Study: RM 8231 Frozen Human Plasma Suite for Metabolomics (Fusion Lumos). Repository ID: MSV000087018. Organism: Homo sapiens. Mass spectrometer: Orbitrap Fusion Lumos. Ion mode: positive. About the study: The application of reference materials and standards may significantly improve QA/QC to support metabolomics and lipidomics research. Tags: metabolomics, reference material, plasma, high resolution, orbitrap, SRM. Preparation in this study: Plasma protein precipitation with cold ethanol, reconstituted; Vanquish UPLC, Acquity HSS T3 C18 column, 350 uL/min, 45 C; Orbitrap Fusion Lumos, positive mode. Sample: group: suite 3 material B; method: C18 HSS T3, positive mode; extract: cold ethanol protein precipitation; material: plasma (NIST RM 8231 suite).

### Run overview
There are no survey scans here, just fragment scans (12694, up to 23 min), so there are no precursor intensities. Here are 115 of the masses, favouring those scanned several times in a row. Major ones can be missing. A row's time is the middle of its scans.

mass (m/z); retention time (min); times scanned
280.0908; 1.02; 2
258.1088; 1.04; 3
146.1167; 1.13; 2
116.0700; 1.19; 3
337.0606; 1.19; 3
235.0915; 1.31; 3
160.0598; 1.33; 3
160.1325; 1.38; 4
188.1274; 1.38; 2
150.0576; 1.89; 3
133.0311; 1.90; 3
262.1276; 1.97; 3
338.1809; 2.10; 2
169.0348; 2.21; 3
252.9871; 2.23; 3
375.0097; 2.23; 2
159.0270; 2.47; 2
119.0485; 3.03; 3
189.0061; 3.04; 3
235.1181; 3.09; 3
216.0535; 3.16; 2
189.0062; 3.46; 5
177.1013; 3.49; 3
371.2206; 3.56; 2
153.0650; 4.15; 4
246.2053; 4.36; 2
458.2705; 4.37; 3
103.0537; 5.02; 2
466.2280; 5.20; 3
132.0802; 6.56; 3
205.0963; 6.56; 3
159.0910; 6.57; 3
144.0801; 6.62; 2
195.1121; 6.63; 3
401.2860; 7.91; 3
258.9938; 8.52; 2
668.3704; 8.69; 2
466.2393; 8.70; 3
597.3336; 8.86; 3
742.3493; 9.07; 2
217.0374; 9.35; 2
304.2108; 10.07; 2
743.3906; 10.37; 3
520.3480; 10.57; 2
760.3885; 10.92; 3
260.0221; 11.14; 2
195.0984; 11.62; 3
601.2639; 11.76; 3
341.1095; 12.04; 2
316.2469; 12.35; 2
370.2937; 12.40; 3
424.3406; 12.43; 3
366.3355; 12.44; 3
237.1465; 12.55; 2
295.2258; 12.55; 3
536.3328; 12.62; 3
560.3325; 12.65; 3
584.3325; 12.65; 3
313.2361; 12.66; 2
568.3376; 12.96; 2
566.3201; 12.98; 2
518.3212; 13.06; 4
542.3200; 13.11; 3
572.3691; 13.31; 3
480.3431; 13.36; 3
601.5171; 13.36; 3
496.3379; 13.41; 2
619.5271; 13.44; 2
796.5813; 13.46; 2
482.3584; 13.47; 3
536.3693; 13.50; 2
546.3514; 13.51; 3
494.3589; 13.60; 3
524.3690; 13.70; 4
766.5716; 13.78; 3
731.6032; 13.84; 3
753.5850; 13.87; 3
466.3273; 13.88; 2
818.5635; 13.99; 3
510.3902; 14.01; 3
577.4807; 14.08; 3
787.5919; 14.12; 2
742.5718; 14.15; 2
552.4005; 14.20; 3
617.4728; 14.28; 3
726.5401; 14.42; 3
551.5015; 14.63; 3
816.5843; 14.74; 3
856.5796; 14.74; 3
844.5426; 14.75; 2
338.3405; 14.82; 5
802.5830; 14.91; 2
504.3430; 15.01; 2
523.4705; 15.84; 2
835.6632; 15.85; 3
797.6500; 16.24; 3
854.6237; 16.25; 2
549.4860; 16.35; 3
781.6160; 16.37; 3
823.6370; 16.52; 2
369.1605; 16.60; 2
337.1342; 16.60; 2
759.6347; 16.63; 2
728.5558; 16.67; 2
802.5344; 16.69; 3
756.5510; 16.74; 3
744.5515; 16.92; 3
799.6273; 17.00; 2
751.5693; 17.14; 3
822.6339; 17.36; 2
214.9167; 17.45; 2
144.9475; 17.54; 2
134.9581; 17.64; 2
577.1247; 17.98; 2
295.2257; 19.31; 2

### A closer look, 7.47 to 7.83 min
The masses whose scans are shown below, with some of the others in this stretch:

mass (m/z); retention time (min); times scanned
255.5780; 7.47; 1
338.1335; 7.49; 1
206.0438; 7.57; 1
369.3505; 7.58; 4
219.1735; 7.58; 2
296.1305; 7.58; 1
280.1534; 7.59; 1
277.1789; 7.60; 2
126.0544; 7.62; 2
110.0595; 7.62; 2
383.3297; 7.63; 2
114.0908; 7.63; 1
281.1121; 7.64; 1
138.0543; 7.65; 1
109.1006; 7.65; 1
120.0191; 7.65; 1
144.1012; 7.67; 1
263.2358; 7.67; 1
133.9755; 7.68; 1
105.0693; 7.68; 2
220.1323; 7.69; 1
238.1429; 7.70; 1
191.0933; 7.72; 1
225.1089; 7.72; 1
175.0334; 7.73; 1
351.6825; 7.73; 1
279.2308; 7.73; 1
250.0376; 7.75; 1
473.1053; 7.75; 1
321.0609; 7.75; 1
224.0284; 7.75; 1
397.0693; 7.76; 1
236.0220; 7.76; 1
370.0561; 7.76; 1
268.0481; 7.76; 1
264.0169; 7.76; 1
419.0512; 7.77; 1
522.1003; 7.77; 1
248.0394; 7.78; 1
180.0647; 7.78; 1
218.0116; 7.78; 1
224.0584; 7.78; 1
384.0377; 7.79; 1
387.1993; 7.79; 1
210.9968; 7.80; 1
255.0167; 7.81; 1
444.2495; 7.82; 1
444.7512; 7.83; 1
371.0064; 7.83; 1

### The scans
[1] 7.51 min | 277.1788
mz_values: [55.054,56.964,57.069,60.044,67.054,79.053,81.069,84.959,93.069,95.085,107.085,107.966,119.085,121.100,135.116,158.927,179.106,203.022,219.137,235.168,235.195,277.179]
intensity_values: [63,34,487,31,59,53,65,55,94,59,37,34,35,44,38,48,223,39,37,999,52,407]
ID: Ion formula C17H25O3+; adduct and structure open.
Fragment ions:
- 55.054 = C4H7+
- 57.069 = C4H9+
- 67.054 = C5H7+
- 79.053 = C6H7+ (loss of C11H18O3)
- 81.069 = C6H9+ (loss of C11H16O3)
- 93.069 = C7H9+ (loss of C10H16O3)
- 95.085 = C7H11+ (loss of C10H14O3)
- 121.100 = C9H13+ (loss of C8H12O3)
- 179.106 = C11H15O2+ (loss of C6H10O)
- 235.168 = C15H23O2+ (loss of C2H2O)
- 277.179 = C17H25O3+ (precursor)

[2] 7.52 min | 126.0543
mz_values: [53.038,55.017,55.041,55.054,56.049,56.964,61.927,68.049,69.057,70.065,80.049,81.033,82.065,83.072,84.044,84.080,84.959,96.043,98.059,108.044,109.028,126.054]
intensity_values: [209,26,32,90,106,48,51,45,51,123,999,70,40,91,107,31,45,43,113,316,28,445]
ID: Ion C6H8NO2+, likely [M+H]+ of C6H7NO2; structure open.
Chance of each structure for C6H7NO2 [M+H]+:
- 4-Aminocatechol, Nc1ccc(O)c(O)c1 (12%)
- 4-iminocyclohexa-1,5-diene-1,3-diol, N=C1C=CC(O)=CC1O (4%)
- 3-aminobenzene-1,2-diol, Nc1cccc(O)c1O (3%)
- other (81%)
Fragment ions:
- 53.038 = C4H5+ (loss of C2H3NO2)
- 55.054 = C4H7+ (loss of C2HNO2)
- 56.049 = C3H6N+ (loss of C3H2O2)
- 68.049 = C4H6N+ (loss of C2H2O2)
- 70.065 = C4H8N+ (loss of C2O2)
- 80.049 = C5H6N+ (loss of CH2O2)
- 81.033 = C5H5O+ (loss of CH3NO)
- 82.065 = C5H8N+ (loss of CO2)
- 84.044 = C4H6NO+ (loss of C2H2O)
- 96.043 = C5H6NO+ (loss of CH2O)
- 98.059 = C5H8NO+ (loss of CO)
- 108.044 = C6H6NO+ (loss of H2O)
- 126.054 = C6H8NO2+ (precursor)

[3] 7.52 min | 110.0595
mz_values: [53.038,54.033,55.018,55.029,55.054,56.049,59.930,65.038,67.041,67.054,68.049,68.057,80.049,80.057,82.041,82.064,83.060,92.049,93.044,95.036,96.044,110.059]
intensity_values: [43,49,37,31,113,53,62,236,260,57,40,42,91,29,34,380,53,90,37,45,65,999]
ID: Ion formula C6H8NO+; adduct and structure open.
Fragment ions:
- 53.038 = C4H5+ (loss of C2H3NO)
- 54.033 = C3H4N+ (loss of C3H4O)
- 55.018 = C3H3O+ (loss of C3H5N)
- 55.054 = C4H7+ (loss of C2HNO)
- 56.049 = C3H6N+ (loss of C3H2O)
- 65.038 = C5H5+ (loss of CH3NO)
- 67.054 = C5H7+ (loss of HNCO)
- 68.049 = C4H6N+ (loss of C2H2O)
- 80.049 = C5H6N+ (loss of CH2O)
- 82.064 = C5H8N+ (loss of CO)
- 92.049 = C6H6N+ (loss of H2O)
- 95.036 = C5H5NO+•
- 96.044 = C5H6NO+ (loss of CH2)
- 110.059 = C6H8NO+ (precursor)

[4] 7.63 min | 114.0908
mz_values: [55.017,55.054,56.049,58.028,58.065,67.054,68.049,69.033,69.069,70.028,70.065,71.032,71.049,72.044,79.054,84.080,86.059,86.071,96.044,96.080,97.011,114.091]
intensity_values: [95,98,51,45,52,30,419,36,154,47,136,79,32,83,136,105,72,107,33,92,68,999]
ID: Ion formula C6H12NO+; adduct and structure open.
Fragment ions:
- 55.017 = C3H3O+ (loss of C3H9N)
- 55.054 = C4H7+ (loss of C2H5NO)
- 56.049 = C3H6N+ (loss of C3H6O)
- 58.028 = C2H4NO+ (loss of C4H8)
- 58.065 = C3H8N+ (loss of C3H4O)
- 67.054 = C5H7+ (loss of CH5NO)
- 68.049 = C4H6N+ (loss of C2H6O)
- 69.033 = C4H5O+ (loss of C2H7N)
- 69.069 = C5H9+ (loss of CH3NO)
- 70.028 = C3H4NO+ (loss of C3H8)
- 70.065 = C4H8N+ (loss of C2H4O)
- 71.049 = C4H7O+ (loss of C2H5N)
- 72.044 = C3H6NO+ (loss of C3H6)
- 79.054 = C6H7+ (loss of H2O + NH3)
- 84.080 = C5H10N+ (loss of CH2O)
- 86.059 = C4H8NO+ (loss of C2H4)
- 96.080 = C6H10N+ (loss of H2O)
- 114.091 = C6H12NO+ (precursor)

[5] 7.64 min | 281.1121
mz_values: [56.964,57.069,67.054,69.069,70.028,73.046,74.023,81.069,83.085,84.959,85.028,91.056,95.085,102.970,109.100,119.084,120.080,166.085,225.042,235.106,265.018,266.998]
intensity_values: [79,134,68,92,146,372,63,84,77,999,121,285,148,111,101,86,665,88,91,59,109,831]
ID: Ion C13H17N2O5+, likely [M+H]+ of C13H16N2O5; structure open. Much of the strong signal is not assigned to this ion.

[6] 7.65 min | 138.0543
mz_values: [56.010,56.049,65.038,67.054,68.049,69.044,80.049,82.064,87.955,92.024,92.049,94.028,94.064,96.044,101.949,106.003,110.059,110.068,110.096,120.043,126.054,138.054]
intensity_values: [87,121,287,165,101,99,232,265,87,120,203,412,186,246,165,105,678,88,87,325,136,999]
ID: Ion formula C7H8NO2+; adduct and structure open.
Fragment ions:
- 56.049 = C3H6N+ (loss of C4H2O2)
- 65.038 = C5H5+ (loss of C2H3NO2)
- 67.054 = C5H7+ (loss of C2HNO2)
- 68.049 = C4H6N+ (loss of C3H2O2)
- 80.049 = C5H6N+ (loss of C2H2O2)
- 82.064 = C5H8N+ (loss of C2O2)
- 92.049 = C6H6N+ (loss of CH2O2)
- 94.028 = C5H4NO+ (loss of C2H4O)
- 94.064 = C6H8N+ (loss of CO2)
- 96.044 = C5H6NO+ (loss of C2H2O)
- 110.059 = C6H8NO+ (loss of CO)
- 120.043 = C7H6NO+ (loss of H2O)
- 138.054 = C7H8NO2+ (precursor)

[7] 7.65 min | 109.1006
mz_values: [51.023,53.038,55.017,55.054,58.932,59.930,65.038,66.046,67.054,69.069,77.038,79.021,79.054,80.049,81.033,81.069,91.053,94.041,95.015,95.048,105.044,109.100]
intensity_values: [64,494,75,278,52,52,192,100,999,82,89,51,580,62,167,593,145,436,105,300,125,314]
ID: Ion formula C8H13+; adduct and structure open.
Fragment ions:
- 51.023 = C4H3+ (loss of C4H10)
- 53.038 = C4H5+ (loss of C4H8)
- 55.054 = C4H7+ (loss of C4H6)
- 65.038 = C5H5+ (loss of C3H8)
- 67.054 = C5H7+ (loss of C3H6)
- 69.069 = C5H9+ (loss of C3H4)
- 79.054 = C6H7+ (loss of C2H6)
- 81.069 = C6H9+ (loss of C2H4)
- 109.100 = C8H13+ (precursor)

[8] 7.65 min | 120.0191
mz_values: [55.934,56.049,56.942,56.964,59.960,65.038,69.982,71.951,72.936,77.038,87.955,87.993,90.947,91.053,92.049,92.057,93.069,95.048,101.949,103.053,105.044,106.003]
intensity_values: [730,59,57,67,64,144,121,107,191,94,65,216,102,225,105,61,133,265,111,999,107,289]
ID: Losses from the precursor: CH4O to 87.993. Fragments with one fitting formula: 65.038 C5H5+, 56.049 C3H6N+.

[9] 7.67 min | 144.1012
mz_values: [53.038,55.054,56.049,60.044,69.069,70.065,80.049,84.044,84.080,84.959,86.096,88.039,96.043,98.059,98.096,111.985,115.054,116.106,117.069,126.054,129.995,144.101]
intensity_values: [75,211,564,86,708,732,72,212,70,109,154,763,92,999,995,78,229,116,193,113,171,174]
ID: Ion formula C7H14NO2+; adduct and structure open.
Fragment ions:
- 53.038 = C4H5+ (loss of C3H9NO2)
- 55.054 = C4H7+ (loss of C3H7NO2)
- 56.049 = C3H6N+ (loss of C4H8O2)
- 60.044 = C2H6NO+ (loss of C5H8O)
- 69.069 = C5H9+ (loss of C2H5NO2)
- 70.065 = C4H8N+ (loss of C3H6O2)
- 80.049 = C5H6N+
- 84.044 = C4H6NO+ (loss of C3H8O)
- 84.080 = C5H10N+ (loss of C2H4O2)
- 86.096 = C5H12N+ (loss of C2H2O2)
- 88.039 = C3H6NO2+ (loss of C4H8)
- 96.043 = C5H6NO+
- 98.059 = C5H8NO+ (loss of C2H6O)
- 98.096 = C6H12N+ (loss of CH2O2)
- 116.106 = C6H14NO+ (loss of CO)
- 144.101 = C7H14NO2+ (precursor)

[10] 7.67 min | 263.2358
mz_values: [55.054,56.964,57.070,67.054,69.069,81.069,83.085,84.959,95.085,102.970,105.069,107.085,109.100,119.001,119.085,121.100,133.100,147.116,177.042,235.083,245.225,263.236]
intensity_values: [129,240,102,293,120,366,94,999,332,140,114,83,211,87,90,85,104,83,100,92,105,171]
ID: Ion formula C18H31O+; adduct and structure open.
Fragment ions:
- 55.054 = C4H7+
- 57.070 = C4H9+
- 67.054 = C5H7+ (loss of C13H24O)
- 69.069 = C5H9+ (loss of C13H22O)
- 81.069 = C6H9+ (loss of C12H22O)
- 83.085 = C6H11+ (loss of C12H20O)
- 95.085 = C7H11+ (loss of C11H20O)
- 105.069 = C8H9+ (loss of C10H22O)
- 107.085 = C8H11+ (loss of C10H20O)
- 109.100 = C8H13+ (loss of C10H18O)
- 119.085 = C9H11+ (loss of C9H20O)
- 121.100 = C9H13+ (loss of C9H18O)
- 133.100 = C10H13+ (loss of C8H18O)
- 147.116 = C11H15+ (loss of C7H16O)
- 245.225 = C18H29+ (loss of H2O)
- 263.236 = C18H31O+ (precursor)

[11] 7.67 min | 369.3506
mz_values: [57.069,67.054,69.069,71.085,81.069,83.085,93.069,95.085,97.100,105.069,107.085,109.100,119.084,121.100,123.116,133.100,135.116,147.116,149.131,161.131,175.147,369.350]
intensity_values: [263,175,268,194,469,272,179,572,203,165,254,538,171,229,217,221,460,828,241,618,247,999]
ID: Ion formula C27H45+; adduct and structure open. Likely class: Steroids and steroid derivatives.
Fragment ions:
- 57.069 = C4H9+
- 67.054 = C5H7+
- 69.069 = C5H9+
- 71.085 = C5H11+
- 81.069 = C6H9+
- 83.085 = C6H11+
- 93.069 = C7H9+
- 95.085 = C7H11+
- 97.100 = C7H13+
- 105.069 = C8H9+
- 107.085 = C8H11+
- 109.100 = C8H13+
- 119.084 = C9H11+
- 121.100 = C9H13+
- 123.116 = C9H15+
- 133.100 = C10H13+
- 135.116 = C10H15+
- 147.116 = C11H15+
- 149.131 = C11H17+
- 161.131 = C12H17+
- 175.147 = C13H19+ (loss of C14H26)
- 369.350 = C27H45+ (precursor)

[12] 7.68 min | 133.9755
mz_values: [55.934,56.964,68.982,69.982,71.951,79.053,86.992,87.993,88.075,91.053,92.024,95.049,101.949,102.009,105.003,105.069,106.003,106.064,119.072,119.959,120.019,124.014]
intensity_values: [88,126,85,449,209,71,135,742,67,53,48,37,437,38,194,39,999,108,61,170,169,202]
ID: Losses from the precursor: CH4O to 101.949.

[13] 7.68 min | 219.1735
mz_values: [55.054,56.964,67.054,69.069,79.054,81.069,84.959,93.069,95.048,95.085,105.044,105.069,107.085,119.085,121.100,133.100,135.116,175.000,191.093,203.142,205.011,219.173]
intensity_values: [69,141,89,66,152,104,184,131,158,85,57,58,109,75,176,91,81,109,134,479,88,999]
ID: Ion formula C15H23O+; adduct and structure open.
Chance of each structure for C15H24O2 [M+H-H2O]+:
- 3,5-Di-tert-butyl-4-hydroxybenzyl alcohol, CC(C)(C)c1cc(CO)cc(C(C)(C)C)c1O (28%)
- other (72%)
Fragment ions:
- 55.054 = C4H7+ (loss of C11H16O)
- 67.054 = C5H7+ (loss of C10H16O)
- 69.069 = C5H9+ (loss of C10H14O)
- 79.054 = C6H7+ (loss of C9H16O)
- 81.069 = C6H9+ (loss of C9H14O)
- 93.069 = C7H9+ (loss of C8H14O)
- 95.048 = C6H7O+ (loss of C9H16)
- 95.085 = C7H11+ (loss of C8H12O)
- 105.069 = C8H9+ (loss of C7H14O)
- 107.085 = C8H11+ (loss of C7H12O)
- 119.085 = C9H11+ (loss of C6H12O)
- 121.100 = C9H13+ (loss of C6H10O)
- 133.100 = C10H13+ (loss of C5H10O)
- 135.116 = C10H15+ (loss of C5H8O)
- 203.142 = C14H19O+ (loss of CH4)
- 219.173 = C15H23O+ (precursor)

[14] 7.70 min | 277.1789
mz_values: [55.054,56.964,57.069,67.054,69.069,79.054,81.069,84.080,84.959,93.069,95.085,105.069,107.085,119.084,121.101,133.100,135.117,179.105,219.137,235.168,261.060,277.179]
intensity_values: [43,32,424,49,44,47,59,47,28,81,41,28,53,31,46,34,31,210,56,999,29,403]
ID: Ion formula C17H25O3+; adduct and structure open.
Fragment ions:
- 55.054 = C4H7+
- 57.069 = C4H9+
- 67.054 = C5H7+
- 69.069 = C5H9+
- 79.054 = C6H7+ (loss of C11H18O3)
- 81.069 = C6H9+ (loss of C11H16O3)
- 93.069 = C7H9+ (loss of C10H16O3)
- 95.085 = C7H11+ (loss of C10H14O3)
- 107.085 = C8H11+ (loss of C9H14O3)
- 121.101 = C9H13+ (loss of C8H12O3)
- 179.105 = C11H15O2+ (loss of C6H10O)
- 219.137 = C14H19O2+ (loss of C3H6O)
- 235.168 = C15H23O2+ (loss of C2H2O)
- 277.179 = C17H25O3+ (precursor)

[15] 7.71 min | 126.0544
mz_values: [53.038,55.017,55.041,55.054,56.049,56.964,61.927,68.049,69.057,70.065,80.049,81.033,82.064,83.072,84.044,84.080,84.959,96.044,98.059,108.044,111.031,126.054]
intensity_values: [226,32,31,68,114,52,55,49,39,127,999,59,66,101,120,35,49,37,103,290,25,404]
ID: Ion formula C6H8NO2+; adduct and structure open.
Fragment ions:
- 53.038 = C4H5+ (loss of C2H3NO2)
- 55.054 = C4H7+ (loss of C2HNO2)
- 56.049 = C3H6N+ (loss of C3H2O2)
- 68.049 = C4H6N+ (loss of C2H2O2)
- 70.065 = C4H8N+ (loss of C2O2)
- 80.049 = C5H6N+ (loss of CH2O2)
- 81.033 = C5H5O+ (loss of CH3NO)
- 82.064 = C5H8N+ (loss of CO2)
- 84.044 = C4H6NO+ (loss of C2H2O)
- 98.059 = C5H8NO+ (loss of CO)
- 108.044 = C6H6NO+ (loss of H2O)
- 126.054 = C6H8NO2+ (precursor)

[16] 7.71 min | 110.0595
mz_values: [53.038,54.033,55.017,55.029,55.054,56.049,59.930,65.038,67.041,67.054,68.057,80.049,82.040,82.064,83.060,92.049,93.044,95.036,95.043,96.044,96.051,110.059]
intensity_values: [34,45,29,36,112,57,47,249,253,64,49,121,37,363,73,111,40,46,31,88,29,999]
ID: Ion formula C6H8NO+; adduct and structure open. Possibly formed in the source.
Fragment ions:
- 53.038 = C4H5+ (loss of C2H3NO)
- 54.033 = C3H4N+ (loss of C3H4O)
- 55.017 = C3H3O+ (loss of C3H5N)
- 55.054 = C4H7+ (loss of C2HNO)
- 56.049 = C3H6N+ (loss of C3H2O)
- 65.038 = C5H5+ (loss of CH3NO)
- 67.054 = C5H7+ (loss of HNCO)
- 80.049 = C5H6N+ (loss of CH2O)
- 82.064 = C5H8N+ (loss of CO)
- 92.049 = C6H6N+ (loss of H2O)
- 95.036 = C5H5NO+•
- 96.044 = C5H6NO+ (loss of CH2)
- 110.059 = C6H8NO+ (precursor)

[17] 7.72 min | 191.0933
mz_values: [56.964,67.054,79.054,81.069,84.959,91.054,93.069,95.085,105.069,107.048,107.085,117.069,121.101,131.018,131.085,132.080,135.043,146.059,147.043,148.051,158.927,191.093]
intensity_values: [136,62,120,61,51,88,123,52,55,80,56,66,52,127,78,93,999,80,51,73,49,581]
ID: Likely calcium adduct ion: CaC5H17N3O2+.

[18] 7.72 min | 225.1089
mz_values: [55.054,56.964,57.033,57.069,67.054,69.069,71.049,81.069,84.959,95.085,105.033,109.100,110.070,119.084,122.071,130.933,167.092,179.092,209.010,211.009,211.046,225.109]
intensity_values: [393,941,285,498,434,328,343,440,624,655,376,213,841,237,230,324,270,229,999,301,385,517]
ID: Best ion formula, uncertain: C10H18NaO4+.

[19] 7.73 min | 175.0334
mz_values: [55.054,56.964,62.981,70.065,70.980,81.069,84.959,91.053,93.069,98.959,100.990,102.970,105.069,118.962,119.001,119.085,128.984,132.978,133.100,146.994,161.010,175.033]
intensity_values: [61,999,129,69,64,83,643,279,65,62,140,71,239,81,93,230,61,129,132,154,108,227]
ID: No confident match or formula.

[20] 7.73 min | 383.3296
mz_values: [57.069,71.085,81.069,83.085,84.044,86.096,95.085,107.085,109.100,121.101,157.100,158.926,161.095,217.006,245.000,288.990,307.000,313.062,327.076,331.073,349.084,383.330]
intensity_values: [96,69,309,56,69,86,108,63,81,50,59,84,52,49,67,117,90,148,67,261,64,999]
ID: Fragments with one fitting formula: 157.100 C12H13+, 121.101 C9H13+, 109.100 C8H13+, 107.085 C8H11+, 95.085 C7H11+, 86.096 C5H12N+, 84.044 C4H6NO+, 83.085 C6H11+, 81.069 C6H9+, 71.085 C5H11+, 57.069 C4H9+. Possible markers: 86.096 (leucine or isoleucine immonium), 84.044 (glutamate or glutamine fragment).

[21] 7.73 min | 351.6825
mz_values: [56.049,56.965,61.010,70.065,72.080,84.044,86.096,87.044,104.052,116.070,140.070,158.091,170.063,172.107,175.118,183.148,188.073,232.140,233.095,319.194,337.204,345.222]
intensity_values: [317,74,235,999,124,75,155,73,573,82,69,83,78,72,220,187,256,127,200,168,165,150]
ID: Fragments with one fitting formula: 140.070 C7H10NO2+, 116.070 C5H10NO2+, 87.044 C4H7O2+, 86.096 C5H12N+, 84.044 C4H6NO+, 72.080 C4H10N+, 70.065 C4H8N+, 56.049 C3H6N+. Possible markers: 86.096 (leucine or isoleucine immonium), 70.065 (proline immonium).

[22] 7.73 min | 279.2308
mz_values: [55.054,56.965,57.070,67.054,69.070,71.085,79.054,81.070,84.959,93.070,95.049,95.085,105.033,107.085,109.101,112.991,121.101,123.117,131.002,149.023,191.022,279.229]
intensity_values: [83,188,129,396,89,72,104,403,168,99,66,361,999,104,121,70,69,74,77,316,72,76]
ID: Ion formula C18H31O2+; adduct and structure open. Likely class: Fatty Acyls.
Fragment ions:
- 55.054 = C4H7+
- 57.070 = C4H9+
- 67.054 = C5H7+
- 69.070 = C5H9+
- 71.085 = C5H11+
- 79.054 = C6H7+
- 81.070 = C6H9+ (loss of C12H22O2)
- 93.070 = C7H9+ (loss of C11H22O2)
- 95.049 = C6H7O+ (loss of C12H24O)
- 95.085 = C7H11+ (loss of C11H20O2)
- 105.033 = C7H5O+
- 107.085 = C8H11+ (loss of C10H20O2)
- 109.101 = C8H13+ (loss of C10H18O2)
- 121.101 = C9H13+ (loss of C9H18O2)
- 123.117 = C9H15+ (loss of C9H16O2)
- 279.229 = C18H31O2+ (precursor)

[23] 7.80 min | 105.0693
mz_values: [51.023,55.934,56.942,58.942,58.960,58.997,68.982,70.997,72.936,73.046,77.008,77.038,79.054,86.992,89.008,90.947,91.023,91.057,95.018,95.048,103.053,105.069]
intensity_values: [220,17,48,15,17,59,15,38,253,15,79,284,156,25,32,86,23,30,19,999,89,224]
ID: Best ion formula, uncertain: C8H9+.

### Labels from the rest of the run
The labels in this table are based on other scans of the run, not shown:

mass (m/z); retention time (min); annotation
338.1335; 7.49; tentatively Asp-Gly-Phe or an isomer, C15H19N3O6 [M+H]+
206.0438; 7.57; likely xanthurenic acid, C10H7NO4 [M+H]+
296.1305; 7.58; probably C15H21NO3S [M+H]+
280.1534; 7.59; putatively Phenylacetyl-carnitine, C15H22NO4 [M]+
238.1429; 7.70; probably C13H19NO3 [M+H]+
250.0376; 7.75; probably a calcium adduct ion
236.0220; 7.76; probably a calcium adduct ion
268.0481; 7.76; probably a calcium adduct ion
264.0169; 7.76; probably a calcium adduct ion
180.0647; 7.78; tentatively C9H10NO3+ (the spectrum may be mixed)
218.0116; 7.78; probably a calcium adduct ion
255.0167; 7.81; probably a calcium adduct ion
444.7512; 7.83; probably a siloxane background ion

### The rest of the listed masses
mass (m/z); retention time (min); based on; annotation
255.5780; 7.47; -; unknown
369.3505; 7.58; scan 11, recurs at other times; C27H45+ (perhaps background, or a peak's tail)
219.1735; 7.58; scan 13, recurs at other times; C15H23O+ (perhaps background, or a peak's tail)
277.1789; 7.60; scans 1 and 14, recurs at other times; C17H25O3+ (perhaps background, or a peak's tail)
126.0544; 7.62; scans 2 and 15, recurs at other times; probably C6H7NO2 [M+H]+ (perhaps background, or a peak's tail)
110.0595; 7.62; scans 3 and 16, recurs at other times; C6H8NO+ (perhaps background, or a peak's tail)
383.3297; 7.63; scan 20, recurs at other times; unknown (perhaps background, or a peak's tail)
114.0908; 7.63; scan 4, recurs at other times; C6H12NO+ (perhaps background, or a peak's tail)
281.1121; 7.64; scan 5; probably C13H16N2O5 [M+H]+ (the spectrum may be mixed)
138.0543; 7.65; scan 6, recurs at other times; C7H8NO2+ (perhaps background, or a peak's tail)
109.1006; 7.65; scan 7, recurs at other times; C8H13+ (perhaps background, or a peak's tail)
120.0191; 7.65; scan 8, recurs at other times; unknown (perhaps background, or a peak's tail)
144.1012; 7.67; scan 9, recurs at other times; C7H14NO2+ (perhaps background, or a peak's tail)
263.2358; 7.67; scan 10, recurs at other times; C18H31O+ (perhaps background, or a peak's tail)
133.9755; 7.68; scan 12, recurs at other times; unknown (perhaps background, or a peak's tail)
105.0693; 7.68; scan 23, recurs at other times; tentatively C8H9+ (perhaps background, or a peak's tail)
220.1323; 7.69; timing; probably [M+H-H2O]+ of the molecule that gives 238.1429 (C13H19NO3)
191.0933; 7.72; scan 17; probably a calcium adduct ion
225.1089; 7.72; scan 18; tentatively C10H18NaO4+
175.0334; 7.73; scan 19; unknown
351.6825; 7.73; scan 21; unknown
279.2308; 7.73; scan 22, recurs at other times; C18H31O2+ (perhaps background, or a peak's tail)
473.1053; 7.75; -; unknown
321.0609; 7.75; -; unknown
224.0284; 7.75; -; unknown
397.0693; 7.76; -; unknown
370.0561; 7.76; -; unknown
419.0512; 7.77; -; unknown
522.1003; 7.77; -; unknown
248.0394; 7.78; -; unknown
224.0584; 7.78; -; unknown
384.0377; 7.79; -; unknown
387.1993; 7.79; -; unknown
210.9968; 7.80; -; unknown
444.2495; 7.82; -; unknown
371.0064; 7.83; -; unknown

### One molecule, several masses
- At 7.70 min, 2 masses probably come from one molecule, C13H19NO3: 238.1429 [M+H]+ and 220.1323 [M+H-H2O]+.